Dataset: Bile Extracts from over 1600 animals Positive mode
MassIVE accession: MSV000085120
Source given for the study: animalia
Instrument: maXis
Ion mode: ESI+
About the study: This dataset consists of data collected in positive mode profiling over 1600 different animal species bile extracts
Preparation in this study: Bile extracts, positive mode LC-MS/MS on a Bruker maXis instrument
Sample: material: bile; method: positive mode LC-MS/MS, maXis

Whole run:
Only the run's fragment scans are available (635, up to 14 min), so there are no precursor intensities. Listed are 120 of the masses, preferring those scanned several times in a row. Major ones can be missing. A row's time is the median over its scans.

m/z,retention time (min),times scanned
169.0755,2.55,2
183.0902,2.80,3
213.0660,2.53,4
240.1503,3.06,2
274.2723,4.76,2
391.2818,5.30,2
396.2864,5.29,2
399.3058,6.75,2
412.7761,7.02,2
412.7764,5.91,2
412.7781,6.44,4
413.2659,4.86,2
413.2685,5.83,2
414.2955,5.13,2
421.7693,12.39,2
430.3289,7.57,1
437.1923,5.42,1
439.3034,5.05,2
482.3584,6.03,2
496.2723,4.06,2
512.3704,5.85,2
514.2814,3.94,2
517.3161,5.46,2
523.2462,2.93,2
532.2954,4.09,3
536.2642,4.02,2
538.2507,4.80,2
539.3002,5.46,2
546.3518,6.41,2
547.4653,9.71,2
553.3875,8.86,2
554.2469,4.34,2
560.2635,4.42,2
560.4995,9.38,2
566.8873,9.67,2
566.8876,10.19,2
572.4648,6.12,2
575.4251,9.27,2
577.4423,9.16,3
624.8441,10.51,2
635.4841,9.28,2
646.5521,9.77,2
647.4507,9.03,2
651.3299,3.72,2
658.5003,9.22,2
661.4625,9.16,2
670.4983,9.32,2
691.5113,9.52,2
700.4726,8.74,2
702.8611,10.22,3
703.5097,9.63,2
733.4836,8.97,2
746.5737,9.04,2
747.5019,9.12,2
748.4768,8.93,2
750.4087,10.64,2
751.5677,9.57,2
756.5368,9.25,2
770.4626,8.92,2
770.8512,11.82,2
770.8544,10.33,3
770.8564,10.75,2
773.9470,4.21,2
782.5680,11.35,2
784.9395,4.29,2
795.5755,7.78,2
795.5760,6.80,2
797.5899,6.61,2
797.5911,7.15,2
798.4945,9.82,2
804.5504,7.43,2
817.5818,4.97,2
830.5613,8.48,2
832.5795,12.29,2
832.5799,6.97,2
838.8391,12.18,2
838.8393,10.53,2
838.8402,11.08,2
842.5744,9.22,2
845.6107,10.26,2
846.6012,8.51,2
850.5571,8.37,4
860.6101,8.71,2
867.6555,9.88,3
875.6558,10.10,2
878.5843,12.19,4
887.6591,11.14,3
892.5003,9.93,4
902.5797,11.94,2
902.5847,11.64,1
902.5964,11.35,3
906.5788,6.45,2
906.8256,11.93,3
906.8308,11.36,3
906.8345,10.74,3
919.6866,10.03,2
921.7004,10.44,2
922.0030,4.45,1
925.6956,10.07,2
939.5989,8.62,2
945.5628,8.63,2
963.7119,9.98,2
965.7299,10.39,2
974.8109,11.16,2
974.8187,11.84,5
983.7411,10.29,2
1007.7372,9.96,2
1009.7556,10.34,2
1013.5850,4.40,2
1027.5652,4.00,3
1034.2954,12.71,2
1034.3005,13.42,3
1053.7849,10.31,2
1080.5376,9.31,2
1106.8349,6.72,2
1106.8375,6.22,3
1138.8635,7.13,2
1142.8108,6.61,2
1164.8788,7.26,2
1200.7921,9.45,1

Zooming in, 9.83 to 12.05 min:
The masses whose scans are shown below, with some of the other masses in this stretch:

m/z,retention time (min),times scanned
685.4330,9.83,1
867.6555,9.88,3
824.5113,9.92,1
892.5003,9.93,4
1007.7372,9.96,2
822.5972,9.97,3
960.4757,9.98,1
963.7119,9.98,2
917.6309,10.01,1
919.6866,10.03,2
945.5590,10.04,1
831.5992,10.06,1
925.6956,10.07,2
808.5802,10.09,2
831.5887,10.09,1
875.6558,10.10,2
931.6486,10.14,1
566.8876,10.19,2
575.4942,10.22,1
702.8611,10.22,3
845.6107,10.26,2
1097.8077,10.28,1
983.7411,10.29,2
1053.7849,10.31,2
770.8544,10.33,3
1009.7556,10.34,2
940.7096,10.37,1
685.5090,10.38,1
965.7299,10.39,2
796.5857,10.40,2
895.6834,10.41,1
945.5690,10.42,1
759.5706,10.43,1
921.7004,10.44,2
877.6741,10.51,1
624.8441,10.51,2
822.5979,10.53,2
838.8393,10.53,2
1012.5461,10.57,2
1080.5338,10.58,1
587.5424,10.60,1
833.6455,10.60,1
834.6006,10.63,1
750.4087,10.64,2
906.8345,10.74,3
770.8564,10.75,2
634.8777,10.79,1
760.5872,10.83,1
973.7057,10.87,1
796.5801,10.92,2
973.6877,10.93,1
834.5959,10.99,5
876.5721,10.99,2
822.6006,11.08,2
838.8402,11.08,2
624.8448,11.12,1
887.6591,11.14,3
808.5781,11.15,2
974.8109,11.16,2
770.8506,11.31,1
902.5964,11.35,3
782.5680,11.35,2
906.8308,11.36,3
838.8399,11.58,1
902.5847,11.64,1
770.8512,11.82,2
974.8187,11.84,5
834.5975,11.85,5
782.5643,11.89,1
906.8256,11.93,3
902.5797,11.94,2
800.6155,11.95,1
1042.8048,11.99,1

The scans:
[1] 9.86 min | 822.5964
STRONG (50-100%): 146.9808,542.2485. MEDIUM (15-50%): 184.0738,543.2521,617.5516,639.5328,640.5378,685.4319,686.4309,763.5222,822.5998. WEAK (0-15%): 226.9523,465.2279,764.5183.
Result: Ion formula probably C47H85NO8P+.

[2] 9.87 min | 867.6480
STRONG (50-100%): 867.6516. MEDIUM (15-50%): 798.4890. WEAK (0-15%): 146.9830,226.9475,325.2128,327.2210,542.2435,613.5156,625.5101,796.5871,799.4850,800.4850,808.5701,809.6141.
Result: Ion formula probably C49H92N2O8P+. This scan alone may not settle the call.

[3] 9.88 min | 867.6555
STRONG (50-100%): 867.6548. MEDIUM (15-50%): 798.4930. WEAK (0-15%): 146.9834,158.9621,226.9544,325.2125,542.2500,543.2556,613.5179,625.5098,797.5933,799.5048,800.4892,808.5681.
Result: Ion formula probably C49H92N2O8P+. This scan alone may not settle the call.

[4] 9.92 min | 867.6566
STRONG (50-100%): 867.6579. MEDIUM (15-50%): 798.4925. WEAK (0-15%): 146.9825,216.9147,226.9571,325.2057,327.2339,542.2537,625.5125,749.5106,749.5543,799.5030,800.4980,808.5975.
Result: Ion formula probably C49H92N2O8P+. This scan alone may not settle the call.

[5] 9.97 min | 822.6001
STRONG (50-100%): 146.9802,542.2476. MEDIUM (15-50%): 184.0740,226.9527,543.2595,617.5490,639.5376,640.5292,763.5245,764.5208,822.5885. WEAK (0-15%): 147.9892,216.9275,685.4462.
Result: Ion formula probably C47H85NO8P+.

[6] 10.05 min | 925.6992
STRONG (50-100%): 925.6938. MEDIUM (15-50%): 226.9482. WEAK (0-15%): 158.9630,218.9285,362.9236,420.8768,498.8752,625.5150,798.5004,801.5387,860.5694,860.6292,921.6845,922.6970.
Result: Ion formula probably C52H98N2O9P+. This scan alone may not settle the call.

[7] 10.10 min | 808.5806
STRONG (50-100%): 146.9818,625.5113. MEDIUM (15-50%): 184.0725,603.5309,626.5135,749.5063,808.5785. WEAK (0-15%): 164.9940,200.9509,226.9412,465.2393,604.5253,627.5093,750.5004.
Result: Ion formula probably C46H83NO8P+. (p = 0.79). Likely class: Glycerophospholipids.
Peaks: 808.5785 precursor; 750.5004 C42H73NO8P+ loss of C4H10; 749.5063 C43H74O8P+ loss of C3H9N; 465.2393 C25H38O6P+; 184.0725 C5H15NO4P+; 164.9940 C4H6O5P+

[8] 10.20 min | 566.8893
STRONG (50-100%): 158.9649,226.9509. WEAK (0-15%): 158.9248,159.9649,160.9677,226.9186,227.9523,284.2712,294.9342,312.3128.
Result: Likely salt cluster ion. (p = 0.86)

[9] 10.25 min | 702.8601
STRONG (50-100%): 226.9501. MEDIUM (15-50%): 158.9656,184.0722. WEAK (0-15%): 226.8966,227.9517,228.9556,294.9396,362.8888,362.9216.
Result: Likely salt cluster ion. This scan alone may not settle the call. (p = 0.80)

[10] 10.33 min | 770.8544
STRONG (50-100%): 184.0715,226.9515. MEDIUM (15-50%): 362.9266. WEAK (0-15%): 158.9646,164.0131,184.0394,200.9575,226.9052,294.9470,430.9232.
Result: Likely salt cluster ion. This scan alone may not settle the call. (p = 0.86)

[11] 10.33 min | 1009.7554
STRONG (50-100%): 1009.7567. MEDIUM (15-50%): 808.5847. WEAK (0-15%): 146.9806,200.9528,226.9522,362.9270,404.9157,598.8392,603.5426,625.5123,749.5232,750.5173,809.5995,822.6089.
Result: Ion formula probably C56H106NaO13+. This ion alone may not settle the call. (p = 0.70).
Peaks: 1009.7567 precursor; 809.5995 C43H85O13+; 749.5232 C41H74NaO10+; 625.5123 C39H70NaO4+

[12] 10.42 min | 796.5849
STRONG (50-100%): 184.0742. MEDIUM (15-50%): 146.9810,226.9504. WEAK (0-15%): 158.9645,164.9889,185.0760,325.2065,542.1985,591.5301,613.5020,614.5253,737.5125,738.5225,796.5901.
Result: Ion formula probably C45H83NO8P+.
Peaks: 796.5901 precursor; 737.5125 C42H74O8P+ loss of C3H9N

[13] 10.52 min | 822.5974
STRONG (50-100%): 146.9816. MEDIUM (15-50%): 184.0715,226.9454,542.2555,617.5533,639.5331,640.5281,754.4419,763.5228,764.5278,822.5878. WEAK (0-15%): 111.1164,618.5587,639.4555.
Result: The ion is C47H85NO8P+.

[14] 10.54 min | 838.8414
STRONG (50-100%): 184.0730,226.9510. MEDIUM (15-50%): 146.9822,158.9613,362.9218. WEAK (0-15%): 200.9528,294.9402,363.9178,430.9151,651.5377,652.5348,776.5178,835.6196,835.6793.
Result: Likely salt cluster ion. This scan alone may not settle the call. (p = 0.87)

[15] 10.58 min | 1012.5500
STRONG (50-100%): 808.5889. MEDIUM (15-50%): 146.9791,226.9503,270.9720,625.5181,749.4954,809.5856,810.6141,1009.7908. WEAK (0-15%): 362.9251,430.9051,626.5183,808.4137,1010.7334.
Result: Ion C53H84NNaO14P+, likely [M+Na]+ of C53H84NO14P; structure open. This scan alone may not settle the call. (p = 0.79).
Peaks: 808.4137 C43H64NNaO10P+
Candidates for C53H84NO14P [M+Na]+, with the chance of each: Ridaforolimus, COC1CC2CCC(C)C(O)(O2)C(=O)C(=O)N2CCCCC2C(=O)OC(C(C)CC2CCC(OP(C)(C)=O)C(OC)C2)CC(=O)C(C)C=C(C)C(O)C(OC)C(=O)C(C)CC(C)C=CC=CC=C1C (0.34); COC1CC2CCC(C)C(O)(O2)C(=O)C(=O)N2CCCCC2C(=O)OC(C(C)CC2CCC(OP(C)(C)=O)C(OC)C2)CC(=O)C(C)=CC(C)C(O)C(OC)C(=O)C(C)CC(C)C=CC=CC=C1C (0.06); COC1CC2CCC(C)C(O)(O2)C(=O)C(=O)N2CCCCC2C(=O)OC(CCCC2CCC(OP(C)(C)=O)C(OC)C2)CC(=O)C(C)C=C(C)C(O)C(OC)C(=O)C(C)CC(C)C=CC=CC=C1C (0.05); COC1CC2CCC(C)C(O)(O2)C(=O)C(=O)N2CCCCC2C(=O)OC(C(C)CCOC2CCC(OP(C)(C)=O)CC2)CC(=O)C(C)C=C(C)C(O)C(OC)C(=O)C(C)CC(C)C=CC=CC=C1C (0.04); none of these (0.51)

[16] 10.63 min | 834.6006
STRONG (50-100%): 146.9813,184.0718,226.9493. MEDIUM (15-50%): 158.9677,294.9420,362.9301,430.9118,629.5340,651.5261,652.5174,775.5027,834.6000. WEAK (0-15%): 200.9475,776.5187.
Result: Ion formula probably C48H85NO8P+.

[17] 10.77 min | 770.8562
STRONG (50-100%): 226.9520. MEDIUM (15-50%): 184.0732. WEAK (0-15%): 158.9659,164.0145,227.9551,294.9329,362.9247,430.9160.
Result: Likely salt cluster ion. (p = 0.90)

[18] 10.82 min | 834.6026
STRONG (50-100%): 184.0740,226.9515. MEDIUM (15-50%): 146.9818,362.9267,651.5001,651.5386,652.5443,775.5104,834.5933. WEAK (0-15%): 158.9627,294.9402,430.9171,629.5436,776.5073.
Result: Ion formula probably C48H85NO8P+. This scan alone may not settle the call.

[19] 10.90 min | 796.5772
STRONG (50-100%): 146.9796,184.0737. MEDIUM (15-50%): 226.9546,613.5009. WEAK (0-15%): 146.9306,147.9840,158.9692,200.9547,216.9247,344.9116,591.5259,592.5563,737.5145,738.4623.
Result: Ion formula probably C45H83NO8P+.
Peaks: 737.5145 C42H74O8P+ loss of C3H9N; 184.0737 C5H15NO4P+; 158.9692 CH4O7P+

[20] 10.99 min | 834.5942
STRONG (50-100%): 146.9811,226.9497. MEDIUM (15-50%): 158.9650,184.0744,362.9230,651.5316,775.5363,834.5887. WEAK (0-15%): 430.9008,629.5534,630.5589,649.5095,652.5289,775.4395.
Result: Ion formula probably C48H85NO8P+. This scan alone may not settle the call.

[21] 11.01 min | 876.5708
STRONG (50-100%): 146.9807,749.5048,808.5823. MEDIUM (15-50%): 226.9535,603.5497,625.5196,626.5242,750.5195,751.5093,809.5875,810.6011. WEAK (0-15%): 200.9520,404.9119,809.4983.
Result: Ion formula probably C47H84NNaO10P+. This ion alone may not settle the call. (p = 0.54).
Peaks: 146.9807 C2H5NaO4P+

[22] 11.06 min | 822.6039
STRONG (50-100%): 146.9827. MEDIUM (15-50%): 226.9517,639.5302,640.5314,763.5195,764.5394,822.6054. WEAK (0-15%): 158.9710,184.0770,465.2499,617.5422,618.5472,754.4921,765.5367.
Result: Ion formula probably C47H85NO8P+.
Peaks: 822.6054 precursor; 765.5367 C44H78O8P+ loss of C3H7N; 618.5472 C39H72NO4+; 184.0770 C12H10NO+; 146.9827 C4H4O4P+

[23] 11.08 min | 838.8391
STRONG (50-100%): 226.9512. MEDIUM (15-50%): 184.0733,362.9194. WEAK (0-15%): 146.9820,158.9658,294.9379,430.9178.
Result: Likely salt cluster ion. (p = 0.89)

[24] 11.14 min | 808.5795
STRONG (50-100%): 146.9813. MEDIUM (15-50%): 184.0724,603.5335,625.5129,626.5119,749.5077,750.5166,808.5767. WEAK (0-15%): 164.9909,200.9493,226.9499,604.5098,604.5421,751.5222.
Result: The ion is C44H84NNaO8P+. (p = 0.95).
Peaks: 808.5767 precursor; 751.5222 C41H77NaO8P+ loss of C3H7N; 749.5077 C41H75NaO8P+ loss of C3H9N; 146.9813 C2H5NaO4P+

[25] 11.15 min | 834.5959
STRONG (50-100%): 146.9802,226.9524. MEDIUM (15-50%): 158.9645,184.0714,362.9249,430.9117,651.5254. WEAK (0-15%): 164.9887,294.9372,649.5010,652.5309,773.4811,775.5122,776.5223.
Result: Ion formula probably C48H85NO8P+.

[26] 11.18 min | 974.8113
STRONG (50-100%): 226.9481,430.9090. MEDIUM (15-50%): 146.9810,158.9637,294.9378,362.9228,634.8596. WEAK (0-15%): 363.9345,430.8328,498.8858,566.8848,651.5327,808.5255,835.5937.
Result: Ion formula probably C63H108NO6+. This scan alone may not settle the call. Some main peaks are unassigned, so the spectrum may be mixed.

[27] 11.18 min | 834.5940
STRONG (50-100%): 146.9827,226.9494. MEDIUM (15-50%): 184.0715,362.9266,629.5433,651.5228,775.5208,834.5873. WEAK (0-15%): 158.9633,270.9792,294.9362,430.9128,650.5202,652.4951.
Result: Ion formula probably C48H85NO8P+.

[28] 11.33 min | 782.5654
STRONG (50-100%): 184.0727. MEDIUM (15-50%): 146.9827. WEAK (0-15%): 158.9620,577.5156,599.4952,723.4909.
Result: Ion formula probably C42H82NNaO8P+. (p = 0.64).
Peaks: 723.4909 C39H73NaO8P+ loss of C3H9N

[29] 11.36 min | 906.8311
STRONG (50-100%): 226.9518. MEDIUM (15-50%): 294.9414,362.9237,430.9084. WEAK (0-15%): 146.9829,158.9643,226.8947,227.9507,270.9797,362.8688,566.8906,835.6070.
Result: Likely salt cluster ion. This scan alone may not settle the call. (p = 0.88)

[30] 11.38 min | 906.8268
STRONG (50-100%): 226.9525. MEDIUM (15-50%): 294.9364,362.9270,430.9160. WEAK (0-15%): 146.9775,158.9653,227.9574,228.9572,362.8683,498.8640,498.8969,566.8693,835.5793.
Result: Likely salt cluster ion. (p = 0.90)

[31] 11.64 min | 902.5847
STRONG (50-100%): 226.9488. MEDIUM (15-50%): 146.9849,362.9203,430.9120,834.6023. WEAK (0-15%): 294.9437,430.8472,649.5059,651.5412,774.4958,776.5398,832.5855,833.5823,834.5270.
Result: Ion formula probably C49H86NNaO10P+. This ion alone may not settle the call. Some main peaks are unassigned, so the spectrum may be mixed.

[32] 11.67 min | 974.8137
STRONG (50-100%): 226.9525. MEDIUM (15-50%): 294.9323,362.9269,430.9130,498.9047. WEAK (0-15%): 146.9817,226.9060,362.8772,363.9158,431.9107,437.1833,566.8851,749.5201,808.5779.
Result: Likely salt cluster ion. (p = 0.65)

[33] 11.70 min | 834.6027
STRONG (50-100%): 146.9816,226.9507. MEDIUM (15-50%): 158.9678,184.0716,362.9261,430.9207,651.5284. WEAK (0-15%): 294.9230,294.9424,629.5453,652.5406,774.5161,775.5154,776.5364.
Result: Ion formula probably C48H85NO8P+. This scan alone may not settle the call. Some main peaks are unassigned, so the spectrum may be mixed.

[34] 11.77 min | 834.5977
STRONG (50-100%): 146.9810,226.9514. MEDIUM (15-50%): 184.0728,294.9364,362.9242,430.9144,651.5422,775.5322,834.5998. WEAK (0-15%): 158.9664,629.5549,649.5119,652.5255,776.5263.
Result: Ion formula probably C48H85NO8P+. This scan alone may not settle the call.

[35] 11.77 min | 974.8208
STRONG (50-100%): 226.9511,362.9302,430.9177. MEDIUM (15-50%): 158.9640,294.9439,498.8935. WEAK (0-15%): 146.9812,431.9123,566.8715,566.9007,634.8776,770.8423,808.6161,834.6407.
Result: Likely salt cluster ion: C14H14O28Na15+. (p = 0.65)

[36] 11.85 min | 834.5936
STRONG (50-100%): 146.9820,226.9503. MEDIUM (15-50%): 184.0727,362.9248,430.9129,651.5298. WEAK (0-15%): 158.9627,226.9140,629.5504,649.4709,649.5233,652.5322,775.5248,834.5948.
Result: Ion formula probably C48H85NO8P+. Some main peaks are unassigned, so the spectrum may be mixed.

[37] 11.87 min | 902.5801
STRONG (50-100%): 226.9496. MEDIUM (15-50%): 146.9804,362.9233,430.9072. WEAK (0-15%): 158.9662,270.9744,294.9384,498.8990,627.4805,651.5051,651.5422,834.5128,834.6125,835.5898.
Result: Ion formula probably C49H86NNaO10P+. This ion alone may not settle the call. Some main peaks are unassigned, so the spectrum may be mixed.

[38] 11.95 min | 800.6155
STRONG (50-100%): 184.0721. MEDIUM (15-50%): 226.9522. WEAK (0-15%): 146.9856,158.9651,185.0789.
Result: Ion C45H87NO8P+, likely [M+H]+ of C45H86NO8P; structure open. (p = 0.84).
Peaks: 184.0721 C5H15NO4P+; 146.9856 C4H4O4P+

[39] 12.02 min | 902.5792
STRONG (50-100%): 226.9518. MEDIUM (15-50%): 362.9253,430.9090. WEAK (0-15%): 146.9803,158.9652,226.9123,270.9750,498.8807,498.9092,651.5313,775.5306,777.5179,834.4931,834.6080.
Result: Ion formula probably C49H86NNaO10P+. This ion alone may not settle the call. Some main peaks are unassigned, so the spectrum may be mixed.

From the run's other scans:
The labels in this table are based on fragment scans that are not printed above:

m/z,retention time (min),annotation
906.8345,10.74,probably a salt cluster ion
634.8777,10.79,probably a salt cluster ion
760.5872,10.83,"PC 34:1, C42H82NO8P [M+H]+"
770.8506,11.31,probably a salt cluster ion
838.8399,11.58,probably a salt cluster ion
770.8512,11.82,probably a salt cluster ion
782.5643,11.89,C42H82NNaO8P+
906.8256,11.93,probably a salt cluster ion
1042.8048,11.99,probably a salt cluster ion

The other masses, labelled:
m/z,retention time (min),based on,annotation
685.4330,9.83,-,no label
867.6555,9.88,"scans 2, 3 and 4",tentatively C49H92N2O8P+
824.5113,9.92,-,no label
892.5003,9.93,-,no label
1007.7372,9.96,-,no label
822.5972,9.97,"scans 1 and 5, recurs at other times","tentatively C47H85NO8P+ (perhaps background, or a peak's tail)"
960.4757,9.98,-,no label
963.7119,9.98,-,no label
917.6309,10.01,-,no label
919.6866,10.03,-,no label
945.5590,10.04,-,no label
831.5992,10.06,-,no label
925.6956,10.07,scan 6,tentatively C52H98N2O9P+
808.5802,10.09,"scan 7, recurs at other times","tentatively C46H83NO8P+ (perhaps background, or a peak's tail)"
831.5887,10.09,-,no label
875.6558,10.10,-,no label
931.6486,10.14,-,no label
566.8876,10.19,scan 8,probably a salt cluster ion
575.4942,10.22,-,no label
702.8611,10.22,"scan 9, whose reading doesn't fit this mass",no label
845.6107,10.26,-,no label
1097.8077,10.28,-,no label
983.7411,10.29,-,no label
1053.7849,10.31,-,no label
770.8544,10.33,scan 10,probably a salt cluster ion
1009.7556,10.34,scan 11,tentatively C56H106NaO13+
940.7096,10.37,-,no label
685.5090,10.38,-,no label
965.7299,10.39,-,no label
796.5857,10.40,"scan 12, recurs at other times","tentatively C45H83NO8P+ (perhaps background, or a peak's tail)"
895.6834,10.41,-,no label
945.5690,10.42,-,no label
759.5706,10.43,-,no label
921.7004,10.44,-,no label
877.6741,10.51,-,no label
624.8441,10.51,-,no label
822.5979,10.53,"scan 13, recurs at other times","probably C47H85NO8P+ (perhaps background, or a peak's tail)"
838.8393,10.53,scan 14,probably a salt cluster ion
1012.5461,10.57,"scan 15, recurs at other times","probably C53H84NO14P [M+Na]+ (perhaps background, or a peak's tail)"
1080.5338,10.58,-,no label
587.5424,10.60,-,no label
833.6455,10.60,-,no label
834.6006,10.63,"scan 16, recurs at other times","tentatively C48H85NO8P+ (perhaps background, or a peak's tail)"
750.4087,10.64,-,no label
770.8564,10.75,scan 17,probably a salt cluster ion
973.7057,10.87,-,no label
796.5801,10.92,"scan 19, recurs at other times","tentatively C45H83NO8P+ (perhaps background, or a peak's tail)"
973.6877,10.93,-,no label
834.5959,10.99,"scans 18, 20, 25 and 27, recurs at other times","tentatively C48H85NO8P+ (perhaps background, or a peak's tail)"
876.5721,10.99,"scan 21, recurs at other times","tentatively C47H84NNaO10P+ (perhaps background, or a peak's tail)"
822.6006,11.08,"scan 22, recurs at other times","tentatively C47H85NO8P+ (perhaps background, or a peak's tail)"
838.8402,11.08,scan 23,probably a salt cluster ion
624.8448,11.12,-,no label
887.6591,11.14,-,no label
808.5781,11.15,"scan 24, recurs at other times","C44H84NNaO8P+ (perhaps background, or a peak's tail)"
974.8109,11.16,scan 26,tentatively C63H108NO6+ (the spectrum may be mixed)
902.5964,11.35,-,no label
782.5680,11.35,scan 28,tentatively C42H82NNaO8P+
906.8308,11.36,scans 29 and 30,probably a salt cluster ion
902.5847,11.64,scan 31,tentatively C49H86NNaO10P+ (the spectrum may be mixed)
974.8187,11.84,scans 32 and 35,probably a salt cluster ion
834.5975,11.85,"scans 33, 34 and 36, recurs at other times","tentatively C48H85NO8P+ (the spectrum may be mixed) (perhaps background, or a peak's tail)"
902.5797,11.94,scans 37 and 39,tentatively C49H86NNaO10P+ (the spectrum may be mixed)
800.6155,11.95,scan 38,probably C45H86NO8P [M+H]+